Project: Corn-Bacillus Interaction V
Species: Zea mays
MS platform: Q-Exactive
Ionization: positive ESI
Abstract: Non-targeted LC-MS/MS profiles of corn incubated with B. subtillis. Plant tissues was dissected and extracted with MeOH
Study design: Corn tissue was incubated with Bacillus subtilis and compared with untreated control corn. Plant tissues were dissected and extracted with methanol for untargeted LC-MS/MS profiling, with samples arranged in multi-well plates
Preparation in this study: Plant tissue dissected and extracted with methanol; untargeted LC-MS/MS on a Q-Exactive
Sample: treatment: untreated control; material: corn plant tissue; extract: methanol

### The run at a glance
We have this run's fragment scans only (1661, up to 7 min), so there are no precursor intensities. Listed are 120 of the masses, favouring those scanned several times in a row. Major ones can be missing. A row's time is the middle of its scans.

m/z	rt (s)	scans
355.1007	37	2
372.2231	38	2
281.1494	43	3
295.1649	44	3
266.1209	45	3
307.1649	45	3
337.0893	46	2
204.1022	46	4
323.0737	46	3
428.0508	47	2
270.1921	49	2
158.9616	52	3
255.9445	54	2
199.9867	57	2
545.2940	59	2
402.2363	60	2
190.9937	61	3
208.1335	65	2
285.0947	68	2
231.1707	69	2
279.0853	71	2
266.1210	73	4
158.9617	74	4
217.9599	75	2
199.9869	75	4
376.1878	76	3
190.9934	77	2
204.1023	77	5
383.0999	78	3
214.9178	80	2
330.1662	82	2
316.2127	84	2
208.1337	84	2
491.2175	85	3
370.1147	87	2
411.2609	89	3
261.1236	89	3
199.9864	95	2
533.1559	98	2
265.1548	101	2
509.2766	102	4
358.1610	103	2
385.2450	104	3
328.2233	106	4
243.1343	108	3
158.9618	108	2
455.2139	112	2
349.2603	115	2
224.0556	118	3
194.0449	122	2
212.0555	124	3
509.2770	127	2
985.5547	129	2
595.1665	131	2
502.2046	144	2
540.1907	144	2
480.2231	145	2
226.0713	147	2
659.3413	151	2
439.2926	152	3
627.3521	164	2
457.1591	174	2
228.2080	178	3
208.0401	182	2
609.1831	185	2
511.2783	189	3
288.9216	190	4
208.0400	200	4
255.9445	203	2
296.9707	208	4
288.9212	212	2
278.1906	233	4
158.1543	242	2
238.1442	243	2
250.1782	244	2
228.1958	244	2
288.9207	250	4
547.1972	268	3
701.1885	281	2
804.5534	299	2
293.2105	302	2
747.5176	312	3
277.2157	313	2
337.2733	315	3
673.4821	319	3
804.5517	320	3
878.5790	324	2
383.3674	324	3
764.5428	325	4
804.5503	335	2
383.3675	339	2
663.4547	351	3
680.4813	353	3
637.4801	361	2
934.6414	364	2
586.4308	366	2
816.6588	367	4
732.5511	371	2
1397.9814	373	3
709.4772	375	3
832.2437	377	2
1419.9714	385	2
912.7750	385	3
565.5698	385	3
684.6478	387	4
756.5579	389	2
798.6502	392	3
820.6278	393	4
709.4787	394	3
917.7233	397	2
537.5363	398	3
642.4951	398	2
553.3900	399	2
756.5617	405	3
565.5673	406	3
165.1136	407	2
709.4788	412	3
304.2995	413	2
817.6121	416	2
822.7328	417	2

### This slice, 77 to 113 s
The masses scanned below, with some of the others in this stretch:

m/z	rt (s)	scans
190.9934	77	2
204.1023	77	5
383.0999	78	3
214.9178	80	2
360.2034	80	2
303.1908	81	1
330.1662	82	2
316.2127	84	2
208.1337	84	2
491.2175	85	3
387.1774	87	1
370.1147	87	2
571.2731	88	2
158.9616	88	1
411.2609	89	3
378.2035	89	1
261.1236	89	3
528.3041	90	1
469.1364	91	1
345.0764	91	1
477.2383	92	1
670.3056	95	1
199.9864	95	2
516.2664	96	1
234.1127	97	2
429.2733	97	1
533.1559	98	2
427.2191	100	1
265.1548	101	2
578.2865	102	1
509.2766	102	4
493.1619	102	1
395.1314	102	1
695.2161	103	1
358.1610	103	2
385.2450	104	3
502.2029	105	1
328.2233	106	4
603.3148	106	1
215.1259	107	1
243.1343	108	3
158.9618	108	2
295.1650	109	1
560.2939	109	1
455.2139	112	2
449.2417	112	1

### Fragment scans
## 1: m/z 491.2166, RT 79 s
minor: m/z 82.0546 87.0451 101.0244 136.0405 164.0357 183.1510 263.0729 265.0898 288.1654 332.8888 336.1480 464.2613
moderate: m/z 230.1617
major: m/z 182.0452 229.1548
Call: Ion C20H35N4O8S+, likely [M+H]+ of C20H34N4O8S; structure open. Class: Polypeptides.
Fragment ions:
182.0452: C8H8NO4+
229.1548: C11H21N2O3+
263.0729: C14H15O3S+
265.0898: C14H17O3S+

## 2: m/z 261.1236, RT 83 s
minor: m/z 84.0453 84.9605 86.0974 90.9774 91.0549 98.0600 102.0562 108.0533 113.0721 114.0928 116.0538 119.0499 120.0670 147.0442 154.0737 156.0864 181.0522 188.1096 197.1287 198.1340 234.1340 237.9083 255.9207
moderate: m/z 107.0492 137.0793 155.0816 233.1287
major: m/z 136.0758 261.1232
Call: [M+H]+ of C14H16N2O3. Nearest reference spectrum cyclo(tyrosyl-prolyl), O=C1C(Cc2ccc(O)cc2)N=C(O)C2CCCN12; the fit is partial, so an isomer is as likely. Class: Organic acids and derivatives / Carboxylic acids and derivatives.
Fragment ions:
98.0600: C5H8NO+
107.0492: C7H7O+
119.0499: C8H7O+
136.0758: C8H10NO+
147.0442: C9H7O2+
155.0816: C7H11N2O2+
233.1287: C13H17N2O2+
261.1232: C14H17N2O3+ precursor

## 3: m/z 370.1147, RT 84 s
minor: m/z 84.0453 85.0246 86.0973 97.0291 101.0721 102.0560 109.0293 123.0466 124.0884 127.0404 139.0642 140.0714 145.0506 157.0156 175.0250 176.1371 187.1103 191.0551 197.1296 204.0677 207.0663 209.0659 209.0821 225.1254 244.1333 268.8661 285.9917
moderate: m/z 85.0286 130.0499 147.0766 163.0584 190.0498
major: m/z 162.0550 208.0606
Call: Ion C16H20NO9+, likely [M+H]+ of C16H19NO9; structure open.
Fragment ions:
84.0453: C4H6NO+
85.0286: C4H5O2+
86.0973: C5H12N+
130.0499: C5H8NO3+
162.0550: C9H8NO2+
190.0498: C10H8NO3+
208.0606: C10H10NO4+
Structure candidates for C16H19NO9 [M+H]+, most likely first:
7-hydroxy-2-oxindole-3-acetic acid beta-glucoside, O=C(O)CC1C(=O)Nc2c(OC3OC(CO)C(O)C(O)C3O)cccc21: 14%
other: 86%

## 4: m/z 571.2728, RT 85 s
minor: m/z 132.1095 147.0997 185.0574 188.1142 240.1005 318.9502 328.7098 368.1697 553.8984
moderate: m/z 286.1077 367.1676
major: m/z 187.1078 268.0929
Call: Ion C24H39N6O10+, likely [M+H]+ of C24H38N6O10; structure open.
Fragment ions:
185.0574: C8H5N6+
187.1078: C8H15N2O3+
188.1142: C6H14N5O2+
268.0929: C11H14N3O5+

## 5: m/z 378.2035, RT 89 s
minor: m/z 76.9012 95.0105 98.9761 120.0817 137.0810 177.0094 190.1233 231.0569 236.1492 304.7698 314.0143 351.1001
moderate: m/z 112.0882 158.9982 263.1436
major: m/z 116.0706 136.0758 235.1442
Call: Tentatively Tyr-Val-Pro, CC(C)C(NC(=O)C(N)Cc1ccc(O)cc1)C(=O)N1CCCC1C(=O)O or a related isomer (C19H27N3O5, [M+H]+). Class: Carboxylic acids and derivatives.
Fragment ions:
116.0706: C5H10NO2+
136.0758: C8H10NO+
235.1442: C13H19N2O2+

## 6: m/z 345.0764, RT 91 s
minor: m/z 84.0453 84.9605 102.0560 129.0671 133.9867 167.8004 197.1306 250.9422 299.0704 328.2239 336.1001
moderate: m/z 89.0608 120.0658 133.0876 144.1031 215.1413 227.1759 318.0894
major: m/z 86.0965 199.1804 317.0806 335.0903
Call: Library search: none. Formula: undetermined. Neutral losses: CO to 317.0806. Small ions: 120.0658 C4H10NO3+, 86.0965 C5H12N+. Possible markers: 86.0965 (leucine or isoleucine immonium).

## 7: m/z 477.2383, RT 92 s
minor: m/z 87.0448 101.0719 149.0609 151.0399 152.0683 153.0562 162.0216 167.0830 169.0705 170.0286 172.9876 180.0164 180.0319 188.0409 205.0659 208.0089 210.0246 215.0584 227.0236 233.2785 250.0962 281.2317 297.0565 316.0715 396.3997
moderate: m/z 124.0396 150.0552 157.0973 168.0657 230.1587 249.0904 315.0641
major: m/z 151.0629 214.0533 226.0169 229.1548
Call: Ion C20H37N4O7S+, likely [M+H]+ of C20H36N4O7S; structure open. Class: Polypeptides.
Fragment ions:
124.0396: C6H6NO2+
150.0552: C8H8NO2+
151.0629: C8H9NO2+•
157.0973: C7H13N2O2+
168.0657: C8H10NO3+
214.0533: C9H12NO3S+
226.0169: C9H8NO4S+
229.1548: C11H21N2O3+
Structure candidates for C20H36N4O7S [M+H]+, most likely first:
CCC(C)C(NC(=O)C1CCCN1C(=O)C(CCS(C)=O)NC(=O)C(N)C(C)O)C(=O)O (in silico): 8%
CC(C)CC(NC(=O)C1CCCN1C(=O)C(CCS(C)=O)NC(=O)C(N)C(C)O)C(=O)O (in silico): 3%
other: 89%

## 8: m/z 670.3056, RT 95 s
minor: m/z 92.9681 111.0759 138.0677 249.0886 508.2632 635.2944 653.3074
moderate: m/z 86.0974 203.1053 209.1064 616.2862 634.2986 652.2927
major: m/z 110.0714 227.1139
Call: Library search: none. Formula: undetermined. Neutral losses: H2O to 652.2927. Small ions: 110.0714 C5H8N3+. Possible markers: 110.0714 (histidine immonium).

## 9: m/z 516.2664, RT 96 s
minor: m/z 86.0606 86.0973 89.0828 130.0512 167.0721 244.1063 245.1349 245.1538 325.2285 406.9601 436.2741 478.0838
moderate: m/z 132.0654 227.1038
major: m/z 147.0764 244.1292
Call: Best ion formula, uncertain: C22H38N5O9+.
Fragment ions:
86.0973: C5H12N+
132.0654: C5H10NO3+
147.0764: C5H11N2O3+
227.1038: C10H15N2O4+
244.1292: C10H18N3O4+
245.1538: C16H21O2+

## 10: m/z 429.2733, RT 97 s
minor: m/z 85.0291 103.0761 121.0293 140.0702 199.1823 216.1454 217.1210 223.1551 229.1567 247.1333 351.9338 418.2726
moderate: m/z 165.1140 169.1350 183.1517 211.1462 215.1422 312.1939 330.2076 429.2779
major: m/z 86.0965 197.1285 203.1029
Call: Best ion formula, uncertain: C20H37N4O6+. Class: Polypeptides.
Fragment ions:
85.0291: C4H5O2+
86.0965: C5H12N+
103.0761: C5H11O2+
121.0293: C7H5O2+
140.0702: C7H10NO2+
165.1140: C8H13N4+
197.1285: C10H17N2O2+
203.1029: C8H15N2O4+

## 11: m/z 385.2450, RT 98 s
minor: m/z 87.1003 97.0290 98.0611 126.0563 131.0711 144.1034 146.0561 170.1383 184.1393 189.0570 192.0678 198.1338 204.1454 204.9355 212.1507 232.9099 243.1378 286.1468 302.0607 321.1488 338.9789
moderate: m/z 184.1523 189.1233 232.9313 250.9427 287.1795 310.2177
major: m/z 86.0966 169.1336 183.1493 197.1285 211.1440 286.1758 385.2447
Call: Ion C18H33N4O5+, likely [M+H]+ of C18H32N4O5; structure open. Class: Polypeptides.
Fragment ions:
86.0966: C5H12N+
169.1336: C9H17N2O+
183.1493: C10H19N2O+
189.1233: C8H17N2O3+
197.1285: C10H17N2O2+
211.1440: C11H19N2O2+
243.1378: C16H19O2+
286.1758: C13H24N3O4+
385.2447: C18H33N4O5+ precursor
Structure candidates for C18H32N4O5 [M+H]+, most likely first:
CC(C)CC(NC(=O)C1CCCN1C(=O)C(N)C(C)C)C(=O)NCC(=O)O (in silico): 15%
CCC(C)C(NC(=O)C1CCCN1C(=O)C(N)C(C)C)C(=O)NCC(=O)O (in silico): 4%
other: 81%

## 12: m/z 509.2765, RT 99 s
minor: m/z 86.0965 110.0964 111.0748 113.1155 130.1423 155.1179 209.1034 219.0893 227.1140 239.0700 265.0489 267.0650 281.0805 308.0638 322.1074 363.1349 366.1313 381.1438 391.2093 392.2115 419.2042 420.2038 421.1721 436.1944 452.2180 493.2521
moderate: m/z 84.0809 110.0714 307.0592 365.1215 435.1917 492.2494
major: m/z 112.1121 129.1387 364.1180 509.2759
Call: Ion C28H37N4O5+, likely [M+H]+ of C28H36N4O5; structure open.
Fragment ions:
84.0809: C5H10N+
86.0965: C5H12N+
110.0714: C5H8N3+
112.1121: C7H14N+
129.1387: C7H17N2+
155.1179: C8H15N2O+
227.1140: C9H15N4O3+
281.0805: C17H13O4+
364.1180: C21H18NO5+
435.1917: C25H27N2O5+
492.2494: C28H34N3O5+
509.2759: C28H37N4O5+ precursor

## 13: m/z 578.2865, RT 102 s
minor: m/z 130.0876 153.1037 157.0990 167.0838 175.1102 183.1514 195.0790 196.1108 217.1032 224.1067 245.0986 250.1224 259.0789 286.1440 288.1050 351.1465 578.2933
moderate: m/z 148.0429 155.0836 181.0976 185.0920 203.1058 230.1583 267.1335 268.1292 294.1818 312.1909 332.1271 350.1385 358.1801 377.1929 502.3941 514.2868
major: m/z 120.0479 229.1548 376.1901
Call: Best ion formula, uncertain: C24H44N5O9S+.
Fragment ions:
120.0479: C4H10NOS+
148.0429: C5H10NO2S+
181.0976: C9H13N2O2+
185.0920: C8H13N2O3+
196.1108: C6H18N3O2S+
229.1548: C11H21N2O3+
259.0789: C15H15O2S+
267.1335: C13H19N2O4+
268.1292: C12H18N3O4+
294.1818: C15H24N3O3+
332.1271: C13H22N3O5S+
350.1385: C13H24N3O6S+
351.1465: C15H27O7S+
358.1801: C16H28N3O4S+
376.1901: C16H30N3O5S+
514.2868: C23H40N5O8+

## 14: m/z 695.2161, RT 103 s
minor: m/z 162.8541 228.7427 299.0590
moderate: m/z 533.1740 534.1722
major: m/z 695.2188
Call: Ion C30H40NaO17+, likely [M+Na]+ of C30H40O17; structure open. This scan alone may not settle the call.
Fragment ions:
299.0590: C7H16NaO11+
533.1740: C19H33O17+
695.2188: C30H40NaO17+ precursor

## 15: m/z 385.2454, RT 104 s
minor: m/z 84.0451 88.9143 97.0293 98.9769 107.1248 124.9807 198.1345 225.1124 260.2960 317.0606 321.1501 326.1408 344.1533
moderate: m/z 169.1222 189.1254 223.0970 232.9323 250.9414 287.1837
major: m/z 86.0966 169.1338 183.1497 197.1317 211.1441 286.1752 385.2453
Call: Ion C18H33N4O5+, likely [M+H]+ of C18H32N4O5; structure open. Class: Polypeptides.
Fragment ions:
84.0451: C4H6NO+
86.0966: C5H12N+
97.0293: C5H5O2+
169.1222: C10H17O2+
169.1338: C9H17N2O+
183.1497: C10H19N2O+
189.1254: C11H15N3+•
197.1317: C15H17+
211.1441: C11H19N2O2+
223.0970: C12H15O4+
225.1124: C12H17O4+
286.1752: C13H24N3O4+
385.2453: C18H33N4O5+ precursor
Structure candidates for C18H32N4O5 [M+H]+, most likely first:
CC(C)CC(NC(=O)C1CCCN1C(=O)C(N)C(C)C)C(=O)NCC(=O)O (in silico): 15%
CCC(C)C(NC(=O)C1CCCN1C(=O)C(N)C(C)C)C(=O)NCC(=O)O (in silico): 4%
other: 81%

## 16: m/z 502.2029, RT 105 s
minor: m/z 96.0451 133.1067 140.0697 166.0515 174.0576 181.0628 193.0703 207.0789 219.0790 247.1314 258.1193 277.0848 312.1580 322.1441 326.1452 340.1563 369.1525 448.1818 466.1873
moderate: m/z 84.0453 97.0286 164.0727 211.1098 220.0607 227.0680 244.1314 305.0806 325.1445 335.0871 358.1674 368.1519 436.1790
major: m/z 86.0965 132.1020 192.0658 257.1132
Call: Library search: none. Formula: undetermined. Small ions: 132.1020 C6H14NO2+, 97.0286 C5H5O2+, 86.0965 C5H12N+. Possible markers: 86.0965 (leucine or isoleucine immonium).

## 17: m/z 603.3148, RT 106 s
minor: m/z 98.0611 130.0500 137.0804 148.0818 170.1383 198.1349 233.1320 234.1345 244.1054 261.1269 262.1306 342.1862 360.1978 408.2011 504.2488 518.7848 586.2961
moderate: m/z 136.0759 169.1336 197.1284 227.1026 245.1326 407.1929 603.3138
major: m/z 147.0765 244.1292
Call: Likely CC(C)C(N)C(=O)N1CCCC1C(=O)NC(Cc1ccc(O)cc1)C(=O)N1CCCC1C(=O)NC(CCC(N)=O)C(=O)O or a close isomer (C29H42N6O8, [M+H]+). Class: Polypeptides.
Fragment ions:
130.0500: C5H8NO3+
136.0759: C8H10NO+
147.0765: C5H11N2O3+
169.1336: C9H17N2O+
197.1284: C10H17N2O2+
227.1026: C10H15N2O4+
233.1320: C18H17+
244.1292: C10H18N3O4+
261.1269: C19H17O+
360.1978: C24H26NO2+
407.1929: C19H27N4O6+
603.3138: C29H43N6O8+ precursor

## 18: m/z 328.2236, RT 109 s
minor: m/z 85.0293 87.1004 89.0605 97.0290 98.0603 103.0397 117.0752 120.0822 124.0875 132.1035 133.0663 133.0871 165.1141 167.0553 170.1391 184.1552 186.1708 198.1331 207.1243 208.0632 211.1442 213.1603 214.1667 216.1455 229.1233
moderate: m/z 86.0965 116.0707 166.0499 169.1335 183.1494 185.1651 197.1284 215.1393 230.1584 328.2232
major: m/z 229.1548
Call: Ion C16H30N3O4+, likely [M+H]+ of C16H29N3O4; structure open. Class: Carboxylic acids and derivatives.
Fragment ions:
86.0965: C5H12N+
116.0707: C5H10NO2+
124.0875: C6H10N3+
166.0499: C8H8NO3+
169.1335: C9H17N2O+
183.1494: C10H19N2O+
185.1651: C10H21N2O+
197.1284: C10H17N2O2+
211.1442: C11H19N2O2+
213.1603: C11H21N2O2+
215.1393: C10H19N2O3+
229.1548: C11H21N2O3+
328.2232: C16H30N3O4+ precursor

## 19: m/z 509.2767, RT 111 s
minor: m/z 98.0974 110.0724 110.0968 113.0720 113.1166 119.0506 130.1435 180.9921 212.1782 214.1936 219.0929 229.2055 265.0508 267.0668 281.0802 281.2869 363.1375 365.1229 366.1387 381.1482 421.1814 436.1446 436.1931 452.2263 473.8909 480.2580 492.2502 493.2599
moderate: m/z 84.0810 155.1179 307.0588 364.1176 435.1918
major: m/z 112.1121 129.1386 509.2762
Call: Ion C28H37N4O5+, likely [M+H]+ of C28H36N4O5; structure open.
Fragment ions:
84.0810: C5H10N+
98.0974: C6H12N+
112.1121: C7H14N+
129.1386: C7H17N2+
155.1179: C8H15N2O+
281.0802: C17H13O4+
364.1176: C21H18NO5+
435.1918: C25H27N2O5+
492.2502: C28H34N3O5+
509.2762: C28H37N4O5+ precursor

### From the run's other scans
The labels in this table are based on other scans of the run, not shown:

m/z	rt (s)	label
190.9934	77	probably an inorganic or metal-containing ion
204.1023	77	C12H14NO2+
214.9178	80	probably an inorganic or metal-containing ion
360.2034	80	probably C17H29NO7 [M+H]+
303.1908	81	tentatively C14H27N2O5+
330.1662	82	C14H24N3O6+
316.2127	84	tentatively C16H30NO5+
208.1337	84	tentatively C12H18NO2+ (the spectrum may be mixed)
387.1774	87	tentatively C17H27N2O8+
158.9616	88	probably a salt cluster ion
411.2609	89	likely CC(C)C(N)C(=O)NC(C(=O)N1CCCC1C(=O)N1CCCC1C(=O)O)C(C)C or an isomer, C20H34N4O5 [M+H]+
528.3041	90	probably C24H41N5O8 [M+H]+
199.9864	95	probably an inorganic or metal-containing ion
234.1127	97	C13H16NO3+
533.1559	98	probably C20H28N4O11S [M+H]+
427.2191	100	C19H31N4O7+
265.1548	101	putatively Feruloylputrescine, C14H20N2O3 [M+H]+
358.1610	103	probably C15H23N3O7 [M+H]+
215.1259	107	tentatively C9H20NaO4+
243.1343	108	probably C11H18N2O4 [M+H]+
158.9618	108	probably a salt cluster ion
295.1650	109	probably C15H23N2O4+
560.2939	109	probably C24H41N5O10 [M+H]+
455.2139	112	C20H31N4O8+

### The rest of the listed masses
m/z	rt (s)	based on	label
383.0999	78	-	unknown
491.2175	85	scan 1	probably C20H34N4O8S [M+H]+
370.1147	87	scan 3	probably C16H19NO9 [M+H]+
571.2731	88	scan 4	probably C24H38N6O10 [M+H]+
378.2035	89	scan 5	tentatively Tyr-Val-Pro or an isomer, C19H27N3O5 [M+H]+
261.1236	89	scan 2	tentatively cyclo(tyrosyl-prolyl) or an isomer, C14H16N2O3 [M+H]+
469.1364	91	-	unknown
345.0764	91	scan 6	unknown
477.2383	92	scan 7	probably C20H36N4O7S [M+H]+
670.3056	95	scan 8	unknown
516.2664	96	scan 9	tentatively C22H38N5O9+
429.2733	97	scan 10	tentatively C20H37N4O6+
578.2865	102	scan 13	tentatively C24H44N5O9S+
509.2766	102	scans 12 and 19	probably C28H36N4O5 [M+H]+
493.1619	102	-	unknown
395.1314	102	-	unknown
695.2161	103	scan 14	probably C30H40O17 [M+Na]+
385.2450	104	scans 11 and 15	probably C18H32N4O5 [M+H]+
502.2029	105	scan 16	unknown
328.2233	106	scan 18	probably C16H29N3O4 [M+H]+
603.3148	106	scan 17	likely CC(C)C(N)C(=O)N1CCCC1C(=O)NC(Cc1ccc(O)cc1)C(=O)N1CCCC1C(=O)NC(CCC(N)=O)C(=O)O or an isomer, C29H42N6O8 [M+H]+
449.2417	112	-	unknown